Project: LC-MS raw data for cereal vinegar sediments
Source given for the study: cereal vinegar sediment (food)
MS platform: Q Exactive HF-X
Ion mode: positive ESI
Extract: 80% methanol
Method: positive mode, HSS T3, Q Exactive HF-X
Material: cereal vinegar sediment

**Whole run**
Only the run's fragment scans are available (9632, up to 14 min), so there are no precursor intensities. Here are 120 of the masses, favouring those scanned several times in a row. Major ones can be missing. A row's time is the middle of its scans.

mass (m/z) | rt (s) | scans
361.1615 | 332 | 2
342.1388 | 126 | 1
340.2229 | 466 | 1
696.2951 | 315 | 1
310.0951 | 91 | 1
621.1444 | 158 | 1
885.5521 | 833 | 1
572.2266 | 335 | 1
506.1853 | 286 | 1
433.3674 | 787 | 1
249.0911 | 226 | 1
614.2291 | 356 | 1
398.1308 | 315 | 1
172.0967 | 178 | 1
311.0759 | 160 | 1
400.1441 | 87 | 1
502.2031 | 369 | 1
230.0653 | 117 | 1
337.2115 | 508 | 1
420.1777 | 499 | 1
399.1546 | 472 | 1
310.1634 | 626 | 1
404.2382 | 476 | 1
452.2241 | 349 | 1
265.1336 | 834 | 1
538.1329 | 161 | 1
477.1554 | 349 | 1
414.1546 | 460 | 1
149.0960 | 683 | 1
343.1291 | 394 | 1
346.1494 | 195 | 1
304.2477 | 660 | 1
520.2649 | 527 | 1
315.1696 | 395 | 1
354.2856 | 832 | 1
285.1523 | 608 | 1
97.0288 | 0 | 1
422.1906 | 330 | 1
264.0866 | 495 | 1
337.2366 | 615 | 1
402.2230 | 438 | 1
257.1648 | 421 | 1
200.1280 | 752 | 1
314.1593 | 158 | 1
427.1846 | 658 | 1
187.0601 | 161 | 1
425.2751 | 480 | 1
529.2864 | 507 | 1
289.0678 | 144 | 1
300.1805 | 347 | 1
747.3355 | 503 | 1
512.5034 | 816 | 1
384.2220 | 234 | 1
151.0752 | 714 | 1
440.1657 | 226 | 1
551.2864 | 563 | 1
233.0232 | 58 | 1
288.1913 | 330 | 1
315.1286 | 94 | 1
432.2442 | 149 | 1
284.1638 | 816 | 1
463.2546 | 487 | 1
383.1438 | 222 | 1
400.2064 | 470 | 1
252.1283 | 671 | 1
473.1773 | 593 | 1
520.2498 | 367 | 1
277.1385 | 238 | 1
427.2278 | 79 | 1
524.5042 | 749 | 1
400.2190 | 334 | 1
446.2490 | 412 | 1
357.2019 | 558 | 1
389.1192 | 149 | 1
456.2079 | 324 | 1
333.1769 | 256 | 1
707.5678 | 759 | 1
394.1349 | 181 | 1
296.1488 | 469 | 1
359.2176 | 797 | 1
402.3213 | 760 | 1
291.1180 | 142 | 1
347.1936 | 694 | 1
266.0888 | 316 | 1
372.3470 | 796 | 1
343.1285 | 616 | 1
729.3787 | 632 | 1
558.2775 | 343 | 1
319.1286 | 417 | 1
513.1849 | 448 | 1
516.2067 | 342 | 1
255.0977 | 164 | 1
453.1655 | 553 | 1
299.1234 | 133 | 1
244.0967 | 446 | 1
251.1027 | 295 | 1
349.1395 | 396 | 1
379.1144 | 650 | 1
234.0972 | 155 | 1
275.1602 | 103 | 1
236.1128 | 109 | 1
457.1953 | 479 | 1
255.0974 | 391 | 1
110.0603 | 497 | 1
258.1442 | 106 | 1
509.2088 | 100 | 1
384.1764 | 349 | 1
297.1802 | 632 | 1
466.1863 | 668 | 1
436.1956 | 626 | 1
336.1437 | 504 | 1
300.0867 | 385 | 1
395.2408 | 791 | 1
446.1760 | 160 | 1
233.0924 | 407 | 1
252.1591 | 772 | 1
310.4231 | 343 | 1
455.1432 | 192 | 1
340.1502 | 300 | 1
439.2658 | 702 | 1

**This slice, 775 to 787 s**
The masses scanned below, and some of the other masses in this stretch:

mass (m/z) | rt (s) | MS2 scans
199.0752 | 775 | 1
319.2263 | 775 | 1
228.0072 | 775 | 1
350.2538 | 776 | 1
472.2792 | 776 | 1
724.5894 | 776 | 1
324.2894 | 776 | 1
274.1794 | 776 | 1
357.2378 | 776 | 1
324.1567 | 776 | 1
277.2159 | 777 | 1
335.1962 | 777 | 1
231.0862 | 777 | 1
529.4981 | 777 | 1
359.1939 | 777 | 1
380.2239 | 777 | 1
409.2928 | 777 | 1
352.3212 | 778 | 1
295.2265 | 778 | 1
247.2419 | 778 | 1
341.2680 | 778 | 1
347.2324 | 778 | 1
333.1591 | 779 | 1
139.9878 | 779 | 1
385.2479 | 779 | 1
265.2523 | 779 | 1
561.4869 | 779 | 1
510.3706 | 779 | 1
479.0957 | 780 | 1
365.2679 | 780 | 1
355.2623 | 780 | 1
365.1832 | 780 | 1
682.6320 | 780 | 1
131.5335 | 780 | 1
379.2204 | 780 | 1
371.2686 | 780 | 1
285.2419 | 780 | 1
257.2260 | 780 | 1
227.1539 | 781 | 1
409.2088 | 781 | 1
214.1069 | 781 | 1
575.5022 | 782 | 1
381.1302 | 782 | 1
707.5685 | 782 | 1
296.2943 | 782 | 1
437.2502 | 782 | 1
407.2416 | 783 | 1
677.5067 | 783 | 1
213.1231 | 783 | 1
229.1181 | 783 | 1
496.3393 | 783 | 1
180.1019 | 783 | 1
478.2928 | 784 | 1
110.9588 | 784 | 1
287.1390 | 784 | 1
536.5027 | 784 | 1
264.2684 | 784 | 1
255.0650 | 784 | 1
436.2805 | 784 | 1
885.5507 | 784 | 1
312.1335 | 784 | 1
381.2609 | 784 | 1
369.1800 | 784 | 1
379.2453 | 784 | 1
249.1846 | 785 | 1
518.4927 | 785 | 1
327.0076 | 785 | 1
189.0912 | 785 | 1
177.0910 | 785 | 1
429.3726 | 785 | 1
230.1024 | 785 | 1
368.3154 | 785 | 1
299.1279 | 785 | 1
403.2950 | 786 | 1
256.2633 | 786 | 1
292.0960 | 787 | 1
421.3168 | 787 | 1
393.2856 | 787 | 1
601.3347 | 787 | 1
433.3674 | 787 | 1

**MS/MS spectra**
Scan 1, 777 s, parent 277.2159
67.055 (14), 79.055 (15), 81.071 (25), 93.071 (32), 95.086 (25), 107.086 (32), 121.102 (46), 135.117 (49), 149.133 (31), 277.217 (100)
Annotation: Composition C18H29O2+; not identified further. Estimated probability 1.00.
Peak assignments: 67.055: C5H7+; 79.055: C6H7+; 81.071: C6H9+; 93.071: C7H9+; 95.086: C7H11+; 107.086: C8H11+; 121.102: C9H13+; 135.117: C10H15+; 149.133: C11H17+; 277.217: C18H29O2+ (precursor)

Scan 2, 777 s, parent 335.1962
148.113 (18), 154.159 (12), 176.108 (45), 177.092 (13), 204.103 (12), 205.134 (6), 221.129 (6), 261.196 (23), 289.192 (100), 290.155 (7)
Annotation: C18H27N2O4+; most likely C18H26N2O4 as [M+H]+. No structure assigned. Estimated probability 0.82. Class: Carboxylic acids and derivatives.
Peak assignments: 148.113: C10H14N+; 154.159: C10H20N+; 176.108: C11H14NO+; 177.092: C11H13O2+; 204.103: C12H14NO2+; 205.134: C12H17N2O+; 221.129: C12H17N2O2+; 261.196: C16H25N2O+ loss of C2H2O3; 289.192: C17H25N2O2+ loss of CH2O2

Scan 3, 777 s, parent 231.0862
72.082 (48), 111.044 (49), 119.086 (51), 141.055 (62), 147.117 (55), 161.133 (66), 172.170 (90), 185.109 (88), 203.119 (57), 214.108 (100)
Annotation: By mass alone: 141.055 C7H9O3+, 119.086 C9H11+, 111.044 C6H7O2+. No confident formula. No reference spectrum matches.

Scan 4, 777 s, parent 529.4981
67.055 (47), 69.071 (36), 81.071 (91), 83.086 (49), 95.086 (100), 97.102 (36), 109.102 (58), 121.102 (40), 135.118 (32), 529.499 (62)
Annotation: Composition C36H65O2+; not identified further. Estimated probability 0.94.
Peak assignments: 67.055: C5H7+; 69.071: C5H9+; 81.071: C6H9+; 83.086: C6H11+; 95.086: C7H11+; 97.102: C7H13+; 109.102: C8H13+; 121.102: C9H13+; 135.118: C10H15+; 529.499: C36H65O2+ (precursor)

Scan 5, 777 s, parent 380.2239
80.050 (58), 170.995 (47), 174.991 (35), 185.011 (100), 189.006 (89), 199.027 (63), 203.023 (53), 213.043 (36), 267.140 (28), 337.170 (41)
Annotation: By mass alone: 80.050 C5H6N+. No confident formula. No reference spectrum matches.

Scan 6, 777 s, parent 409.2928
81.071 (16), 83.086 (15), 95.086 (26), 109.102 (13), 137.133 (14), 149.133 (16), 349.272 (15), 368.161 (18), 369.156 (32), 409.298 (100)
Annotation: Mass differences fit C2H4O2 to 349.272. By mass alone: 149.133 C11H17+, 137.133 C10H17+, 109.102 C8H13+, 95.086 C7H11+, 83.086 C6H11+, 81.071 C6H9+. No confident formula. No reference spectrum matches.

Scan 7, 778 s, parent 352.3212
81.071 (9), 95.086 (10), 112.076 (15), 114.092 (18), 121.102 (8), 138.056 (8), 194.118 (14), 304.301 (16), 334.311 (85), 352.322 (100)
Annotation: Composition C22H42NO2+; not identified further. Estimated probability 0.99.
Peak assignments: 81.071: C6H9+; 95.086: C7H11+; 112.076: C6H10NO+; 114.092: C6H12NO+; 121.102: C9H13+; 304.301: C21H38N+ loss of CH4O2; 334.311: C22H40NO+ loss of H2O; 352.322: C22H42NO2+ (precursor)

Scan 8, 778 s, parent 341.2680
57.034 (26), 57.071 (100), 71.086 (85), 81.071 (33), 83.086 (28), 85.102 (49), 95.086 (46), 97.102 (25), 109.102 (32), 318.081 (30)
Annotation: Composition C20H37O4+; not identified further. This scan alone may not settle the call. Estimated probability 0.95.
Peak assignments: 57.034: C3H5O+; 57.071: C4H9+; 71.086: C5H11+; 81.071: C6H9+; 83.086: C6H11+; 85.102: C6H13+; 95.086: C7H11+; 97.102: C7H13+; 109.102: C8H13+

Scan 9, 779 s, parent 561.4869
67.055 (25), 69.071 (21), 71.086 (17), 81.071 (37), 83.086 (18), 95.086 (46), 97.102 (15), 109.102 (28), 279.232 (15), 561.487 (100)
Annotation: Composition C36H65O4+; not identified further. Estimated probability 1.00.
Peak assignments: 67.055: C5H7+; 69.071: C5H9+; 71.086: C5H11+; 81.071: C6H9+; 83.086: C6H11+; 95.086: C7H11+; 97.102: C7H13+; 109.102: C8H13+; 561.487: C36H65O4+ (precursor)
Structure candidates for C36H66O5 [M+H-H2O]+, most likely first: 4% CCCCCCC(O)CC=CCCCCCCCC(=O)OC(=O)CCCCCCCC=CCC(O)CCCCCC; 4% CCCCCC=CCC(CCCCCCCCC(=O)O)OC(CC=CCCCCC)CCCCCCCCC(=O)O; 4% CCCCCCC(CC=CCCCCCCCC(=O)O)OC(CC=CCCCCCCCC(=O)O)CCCCCC; 3% CCCCCCC(O)CC=CCCCCCCCC(=O)OC(CC=CCCCCCCCC(=O)O)CCCCCC; 85% other

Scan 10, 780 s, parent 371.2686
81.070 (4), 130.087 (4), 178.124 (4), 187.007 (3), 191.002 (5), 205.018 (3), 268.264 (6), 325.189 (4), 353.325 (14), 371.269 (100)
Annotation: By mass alone: 130.087 C6H12NO2+, 81.070 C6H9+. No confident formula. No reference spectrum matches.

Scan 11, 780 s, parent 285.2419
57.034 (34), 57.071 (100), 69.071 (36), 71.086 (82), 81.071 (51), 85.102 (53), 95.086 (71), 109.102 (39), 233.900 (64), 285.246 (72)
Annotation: By mass alone: 109.102 C8H13+, 95.086 C7H11+, 85.102 C6H13+, 81.071 C6H9+, 71.086 C5H11+, 57.034 C3H5O+. No confident formula. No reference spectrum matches.

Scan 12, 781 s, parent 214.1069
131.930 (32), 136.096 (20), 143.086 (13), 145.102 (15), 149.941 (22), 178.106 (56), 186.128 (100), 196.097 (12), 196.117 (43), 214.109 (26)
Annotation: Ion formula probably C10H16NO4+. This spectrum alone may not be enough to confirm it.

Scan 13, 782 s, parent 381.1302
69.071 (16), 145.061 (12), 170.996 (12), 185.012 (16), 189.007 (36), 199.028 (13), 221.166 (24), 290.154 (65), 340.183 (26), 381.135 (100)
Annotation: Ion formula probably C20H22NaO6+. This spectrum alone may not be enough to confirm it.

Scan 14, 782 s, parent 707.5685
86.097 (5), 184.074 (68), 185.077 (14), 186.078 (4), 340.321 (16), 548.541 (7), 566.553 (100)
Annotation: Composition C38H80N2O7P+; not identified further. Estimated probability 0.92.
Peak assignments: 86.097: C5H12N+; 184.074: C5H15NO4P+; 548.541: C36H70NO2+; 566.553: C36H72NO3+

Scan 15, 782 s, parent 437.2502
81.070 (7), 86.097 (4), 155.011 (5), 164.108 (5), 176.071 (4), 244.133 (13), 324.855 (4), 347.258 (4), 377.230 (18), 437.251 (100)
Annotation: Mass differences fit C2H4O2 to 377.230. By mass alone: 164.108 C10H14NO+, 86.097 C5H12N+, 81.070 C6H9+. Often a marker: 86.097 (leucine or isoleucine immonium); isomers are possible. No confident formula. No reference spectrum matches.

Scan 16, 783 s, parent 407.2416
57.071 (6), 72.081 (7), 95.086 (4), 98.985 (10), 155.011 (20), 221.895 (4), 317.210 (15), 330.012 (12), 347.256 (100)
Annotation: By mass alone: 72.081 C4H10N+, 57.071 C4H9+. No confident formula. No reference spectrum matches.

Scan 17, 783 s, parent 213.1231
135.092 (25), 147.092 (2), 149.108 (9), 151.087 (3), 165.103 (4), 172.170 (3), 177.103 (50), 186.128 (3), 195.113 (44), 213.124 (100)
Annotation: Composition C10H17N2O3+; not identified further. Estimated probability 1.00. Class: Diazines.
Peak assignments: 135.092: C8H11N2+ loss of C2H6O3; 147.092: C9H11N2+; 149.108: C9H13N2+ loss of CH2O2 + H2O; 151.087: C8H11N2O+ loss of C2H6O2; 165.103: C9H13N2O+ loss of CH4O2; 177.103: C10H13N2O+ loss of 2 H2O; 195.113: C10H15N2O2+ loss of H2O; 213.124: C10H17N2O3+ (precursor)

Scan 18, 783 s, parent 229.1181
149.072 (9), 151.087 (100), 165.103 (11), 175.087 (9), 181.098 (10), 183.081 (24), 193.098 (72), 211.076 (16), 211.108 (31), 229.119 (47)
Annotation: C10H17N2O4+; most likely C10H16N2O4 as [M+H]+. No structure assigned. Estimated probability 0.98. Class: Diazines.
Peak assignments: 149.072: C8H9N2O+; 151.087: C8H11N2O+ loss of C2H6O3; 165.103: C9H13N2O+ loss of CH2O2 + H2O; 175.087: C10H11N2O+ loss of 3 H2O; 181.098: C9H13N2O2+ loss of CH4O2; 193.098: C10H13N2O2+ loss of 2 H2O; 211.108: C10H15N2O3+ loss of H2O; 229.119: C10H17N2O4+ (precursor)

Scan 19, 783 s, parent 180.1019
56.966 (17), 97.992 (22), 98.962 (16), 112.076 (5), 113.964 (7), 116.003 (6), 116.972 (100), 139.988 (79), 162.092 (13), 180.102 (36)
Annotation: Ion formula probably C10H14NO2+. This spectrum alone may not be enough to confirm it. Much of the strong signal is not assigned to this ion.

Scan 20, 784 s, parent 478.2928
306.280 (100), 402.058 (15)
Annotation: C23H45NO7P+; most likely C23H44NO7P as [M+H]+. No structure assigned. Estimated probability 0.77. Class: Glycerophospholipids.
Peak assignments: 306.280: C20H36NO+
Structure candidates for C23H44NO7P [M+H]+, most likely first: 46% GP-NAE 18:2, CCCCCC=CCC=CCCCCCCCC(=O)NCCOP(=O)(O)OCC(O)CO; 54% other

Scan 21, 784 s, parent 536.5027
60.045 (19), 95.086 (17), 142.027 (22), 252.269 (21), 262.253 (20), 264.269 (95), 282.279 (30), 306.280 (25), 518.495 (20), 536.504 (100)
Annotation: ceramide; Cer 18:1;O2/16:1; C34H65NO3; [M+H]+.
Peak assignments: 60.045: C2H6NO+; 95.086: C7H11+; 252.269: C17H34N+; 264.269: C18H34N+; 306.280: C20H36NO+; 518.495: C34H64NO2+ loss of H2O; 536.504: C34H66NO3+ (precursor)

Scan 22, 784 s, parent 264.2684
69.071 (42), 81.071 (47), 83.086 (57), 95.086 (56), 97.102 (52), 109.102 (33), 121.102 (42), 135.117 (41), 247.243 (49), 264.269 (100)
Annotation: Composition C18H34N+; not identified further. Estimated probability 1.00.
Peak assignments: 69.071: C5H9+; 81.071: C6H9+; 83.086: C6H11+; 95.086: C7H11+; 97.102: C7H13+; 109.102: C8H13+; 121.102: C9H13+; 135.117: C10H15+; 247.243: C18H31+ loss of NH3; 264.269: C18H34N+ (precursor)

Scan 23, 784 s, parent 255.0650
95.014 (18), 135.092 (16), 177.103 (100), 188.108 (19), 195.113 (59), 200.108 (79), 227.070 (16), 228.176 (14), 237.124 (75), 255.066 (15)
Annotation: Ion formula probably C15H11O4+. Much of the strong signal is not assigned to this ion.

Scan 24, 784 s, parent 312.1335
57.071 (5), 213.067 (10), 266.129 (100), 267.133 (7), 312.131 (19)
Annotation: C17H18N3O3+; most likely C17H17N3O3 as [M+H]+. No structure assigned. Estimated probability 0.96.
Peak assignments: 57.071: C4H9+; 213.067: C12H9N2O2+ loss of C5H9NO; 266.129: C16H16N3O+ loss of CH2O2
Structure candidates for C17H17N3O3 [M+H]+, most likely first: 31% CC(C)C(NC(=O)c1cc2c(cn1)[nH]c1ccccc12)C(=O)O; 9% CC(C)C(NC(=O)c1nccc2c1[nH]c1ccccc12)C(=O)O (in silico); 60% other

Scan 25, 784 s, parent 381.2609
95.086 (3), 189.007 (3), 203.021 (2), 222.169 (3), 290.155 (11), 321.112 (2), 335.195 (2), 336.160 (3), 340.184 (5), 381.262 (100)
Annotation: Ion formula probably C20H38NaO5+. Another ion of the same compound would help confirm this.

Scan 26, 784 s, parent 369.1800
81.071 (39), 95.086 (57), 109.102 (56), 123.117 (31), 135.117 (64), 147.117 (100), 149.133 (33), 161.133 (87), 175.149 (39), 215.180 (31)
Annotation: By mass alone: 161.133 C12H17+, 149.133 C11H17+, 147.117 C11H15+, 135.117 C10H15+, 123.117 C9H15+, 109.102 C8H13+, 95.086 C7H11+, 81.071 C6H9+. Tentative formulas, best first: C21H25N2O4+, score 0.28. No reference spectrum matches.

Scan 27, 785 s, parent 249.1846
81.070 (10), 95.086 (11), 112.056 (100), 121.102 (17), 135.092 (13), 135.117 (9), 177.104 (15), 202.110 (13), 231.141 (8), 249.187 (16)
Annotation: Composition C16H25O2+; not identified further. This scan alone may not settle the call.

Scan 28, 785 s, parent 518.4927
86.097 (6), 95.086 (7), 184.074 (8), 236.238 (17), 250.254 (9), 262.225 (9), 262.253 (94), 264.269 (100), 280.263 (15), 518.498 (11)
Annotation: Appears at about the same time as scan 21, and together they fit one molecule, C34H65NO3, as [M+H]+ there and [M+H-H2O]+ here. The ion is then C34H64NO2+.
Peak assignments: 86.097: C5H12N+; 95.086: C7H11+; 236.238: C16H30N+; 250.254: C17H32N+; 262.253: C18H32N+; 264.269: C18H34N+; 518.498: C34H64NO2+ (precursor)

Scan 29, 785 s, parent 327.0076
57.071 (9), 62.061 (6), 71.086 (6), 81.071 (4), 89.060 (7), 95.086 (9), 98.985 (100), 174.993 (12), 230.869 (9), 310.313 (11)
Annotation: Composition C9H19Cl3O4P+; not identified further.

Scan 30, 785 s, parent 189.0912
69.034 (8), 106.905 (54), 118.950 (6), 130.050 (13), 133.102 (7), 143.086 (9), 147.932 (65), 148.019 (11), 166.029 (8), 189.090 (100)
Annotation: Mass differences fit CH2O2 to 143.086. By mass alone: 143.086 C11H11+, 133.102 C10H13+. No confident formula. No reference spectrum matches.

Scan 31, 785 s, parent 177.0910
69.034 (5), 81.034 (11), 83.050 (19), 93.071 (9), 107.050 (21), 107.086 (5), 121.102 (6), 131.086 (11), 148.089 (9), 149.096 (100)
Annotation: Composition C11H13O2+; not identified further. Estimated probability 0.99.
Peak assignments: 69.034: C4H5O+; 81.034: C5H5O+ loss of C6H8O; 83.050: C5H7O+ loss of C6H6O; 93.071: C7H9+ loss of C4H4O2; 107.050: C7H7O+ loss of C4H6O; 107.086: C8H11+ loss of C3H2O2; 121.102: C9H13+ loss of C2O2; 131.086: C10H11+ loss of CH2O2; 149.096: C10H13O+ loss of CO

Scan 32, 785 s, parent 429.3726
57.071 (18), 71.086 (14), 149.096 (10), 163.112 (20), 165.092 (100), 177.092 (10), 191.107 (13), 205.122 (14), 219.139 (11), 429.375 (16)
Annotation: Composition C29H49O2+; not identified further. Estimated probability 0.99. Class: Prenol lipids.
Peak assignments: 57.071: C4H9+; 71.086: C5H11+; 149.096: C10H13O+; 163.112: C11H15O+; 165.092: C10H13O2+; 177.092: C11H13O2+; 191.107: C12H15O2+; 205.122: C13H17O2+; 219.139: C14H19O2+; 429.375: C29H49O2+ (precursor)

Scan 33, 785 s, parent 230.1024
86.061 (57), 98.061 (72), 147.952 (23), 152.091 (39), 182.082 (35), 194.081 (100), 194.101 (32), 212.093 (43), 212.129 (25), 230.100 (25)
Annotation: Composition C10H16NO5+; not identified further. Estimated probability 0.99.
Peak assignments: 86.061: C4H8NO+; 98.061: C5H8NO+; 182.082: C9H12NO3+ loss of CH4O2; 194.081: C10H12NO3+ loss of 2 H2O; 212.093: C10H14NO4+ loss of H2O

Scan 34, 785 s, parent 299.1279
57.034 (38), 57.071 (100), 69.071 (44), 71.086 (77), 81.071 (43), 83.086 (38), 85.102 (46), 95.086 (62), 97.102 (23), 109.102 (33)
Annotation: Composition C18H19O4+; not identified further. Estimated probability 0.98.
Peak assignments: 57.034: C3H5O+; 57.071: C4H9+; 69.071: C5H9+; 71.086: C5H11+; 81.071: C6H9+; 83.086: C6H11+; 85.102: C6H13+; 95.086: C7H11+; 97.102: C7H13+; 109.102: C8H13+

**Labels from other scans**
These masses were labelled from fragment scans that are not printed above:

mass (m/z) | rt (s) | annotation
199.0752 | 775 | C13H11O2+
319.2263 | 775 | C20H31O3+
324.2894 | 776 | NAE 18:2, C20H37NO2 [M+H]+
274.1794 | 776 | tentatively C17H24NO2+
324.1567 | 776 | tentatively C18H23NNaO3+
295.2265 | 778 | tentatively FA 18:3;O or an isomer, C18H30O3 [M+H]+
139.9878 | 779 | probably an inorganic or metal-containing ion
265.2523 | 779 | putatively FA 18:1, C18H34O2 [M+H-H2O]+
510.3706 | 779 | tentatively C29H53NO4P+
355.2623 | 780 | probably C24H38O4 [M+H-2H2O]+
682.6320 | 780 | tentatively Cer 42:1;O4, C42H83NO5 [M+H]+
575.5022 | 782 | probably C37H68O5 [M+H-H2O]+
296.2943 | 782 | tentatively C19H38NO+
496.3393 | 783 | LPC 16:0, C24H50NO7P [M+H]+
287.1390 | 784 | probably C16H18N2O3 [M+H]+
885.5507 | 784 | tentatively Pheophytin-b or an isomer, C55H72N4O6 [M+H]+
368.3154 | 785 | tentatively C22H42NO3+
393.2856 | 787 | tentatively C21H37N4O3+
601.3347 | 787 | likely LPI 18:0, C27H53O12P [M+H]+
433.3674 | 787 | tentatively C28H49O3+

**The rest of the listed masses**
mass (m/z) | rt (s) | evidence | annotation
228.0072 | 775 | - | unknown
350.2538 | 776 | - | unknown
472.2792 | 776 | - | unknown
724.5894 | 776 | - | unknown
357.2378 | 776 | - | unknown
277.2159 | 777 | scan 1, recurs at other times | C18H29O2+ (perhaps background, or a peak's tail)
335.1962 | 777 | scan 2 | probably C18H26N2O4 [M+H]+
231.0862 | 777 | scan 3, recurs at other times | unknown (perhaps background, or a peak's tail)
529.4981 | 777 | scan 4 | C36H65O2+
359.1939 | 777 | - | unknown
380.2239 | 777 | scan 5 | unknown
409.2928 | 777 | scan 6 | unknown
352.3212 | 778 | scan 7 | C22H42NO2+
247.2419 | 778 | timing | probably [M+H-2H2O]+ of the molecule that gives 265.2523 (putatively FA 18:1)
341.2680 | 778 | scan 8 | probably C20H37O4+
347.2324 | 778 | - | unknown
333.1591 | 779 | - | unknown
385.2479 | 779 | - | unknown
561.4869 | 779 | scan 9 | C36H65O4+
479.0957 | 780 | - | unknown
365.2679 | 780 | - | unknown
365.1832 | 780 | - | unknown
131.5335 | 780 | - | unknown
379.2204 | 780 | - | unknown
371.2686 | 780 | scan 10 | unknown
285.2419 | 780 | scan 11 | unknown
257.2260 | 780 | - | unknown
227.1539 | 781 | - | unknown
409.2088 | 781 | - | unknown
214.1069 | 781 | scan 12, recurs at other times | tentatively C10H16NO4+ (perhaps background, or a peak's tail)
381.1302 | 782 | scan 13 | tentatively C20H22NaO6+
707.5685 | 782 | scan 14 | C38H80N2O7P+
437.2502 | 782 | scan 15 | unknown
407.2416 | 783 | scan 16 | unknown
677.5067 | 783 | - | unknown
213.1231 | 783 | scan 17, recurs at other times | C10H17N2O3+ (perhaps background, or a peak's tail)
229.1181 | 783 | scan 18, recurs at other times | probably C10H16N2O4 [M+H]+ (perhaps background, or a peak's tail)
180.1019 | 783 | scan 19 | tentatively C10H14NO2+ (the spectrum may be mixed)
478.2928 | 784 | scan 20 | probably C23H44NO7P [M+H]+
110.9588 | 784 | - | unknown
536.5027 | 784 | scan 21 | Cer 18:1;O2/16:1, C34H65NO3 [M+H]+
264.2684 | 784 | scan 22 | C18H34N+
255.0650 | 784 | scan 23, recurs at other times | tentatively C15H11O4+ (the spectrum may be mixed) (perhaps background, or a peak's tail)
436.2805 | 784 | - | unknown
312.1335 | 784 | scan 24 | probably C17H17N3O3 [M+H]+
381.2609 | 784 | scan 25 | tentatively C20H38NaO5+
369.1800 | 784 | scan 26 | unknown
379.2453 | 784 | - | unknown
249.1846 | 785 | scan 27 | probably C16H25O2+
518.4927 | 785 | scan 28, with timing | probably [M+H-H2O]+ of the molecule that gives 536.5027 (Cer 18:1;O2/16:1)
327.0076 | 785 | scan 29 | probably C9H19Cl3O4P+
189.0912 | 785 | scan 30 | unknown
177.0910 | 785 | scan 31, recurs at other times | C11H13O2+ (perhaps background, or a peak's tail)
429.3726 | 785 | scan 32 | C29H49O2+
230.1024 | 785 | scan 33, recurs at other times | C10H16NO5+ (perhaps background, or a peak's tail)
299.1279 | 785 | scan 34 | C18H19O4+
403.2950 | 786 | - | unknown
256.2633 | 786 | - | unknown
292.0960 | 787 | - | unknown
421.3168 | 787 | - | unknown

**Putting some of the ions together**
- At 779 s, 2 masses probably come from one molecule, putatively FA 18:1 (C18H34O2): 265.2523 [M+H-H2O]+ and 247.2419 [M+H-2H2O]+.
- At 784 s, 2 masses probably come from one molecule, Cer 18:1;O2/16:1 (C34H65NO3): 536.5027 [M+H]+ and 518.4927 [M+H-H2O]+.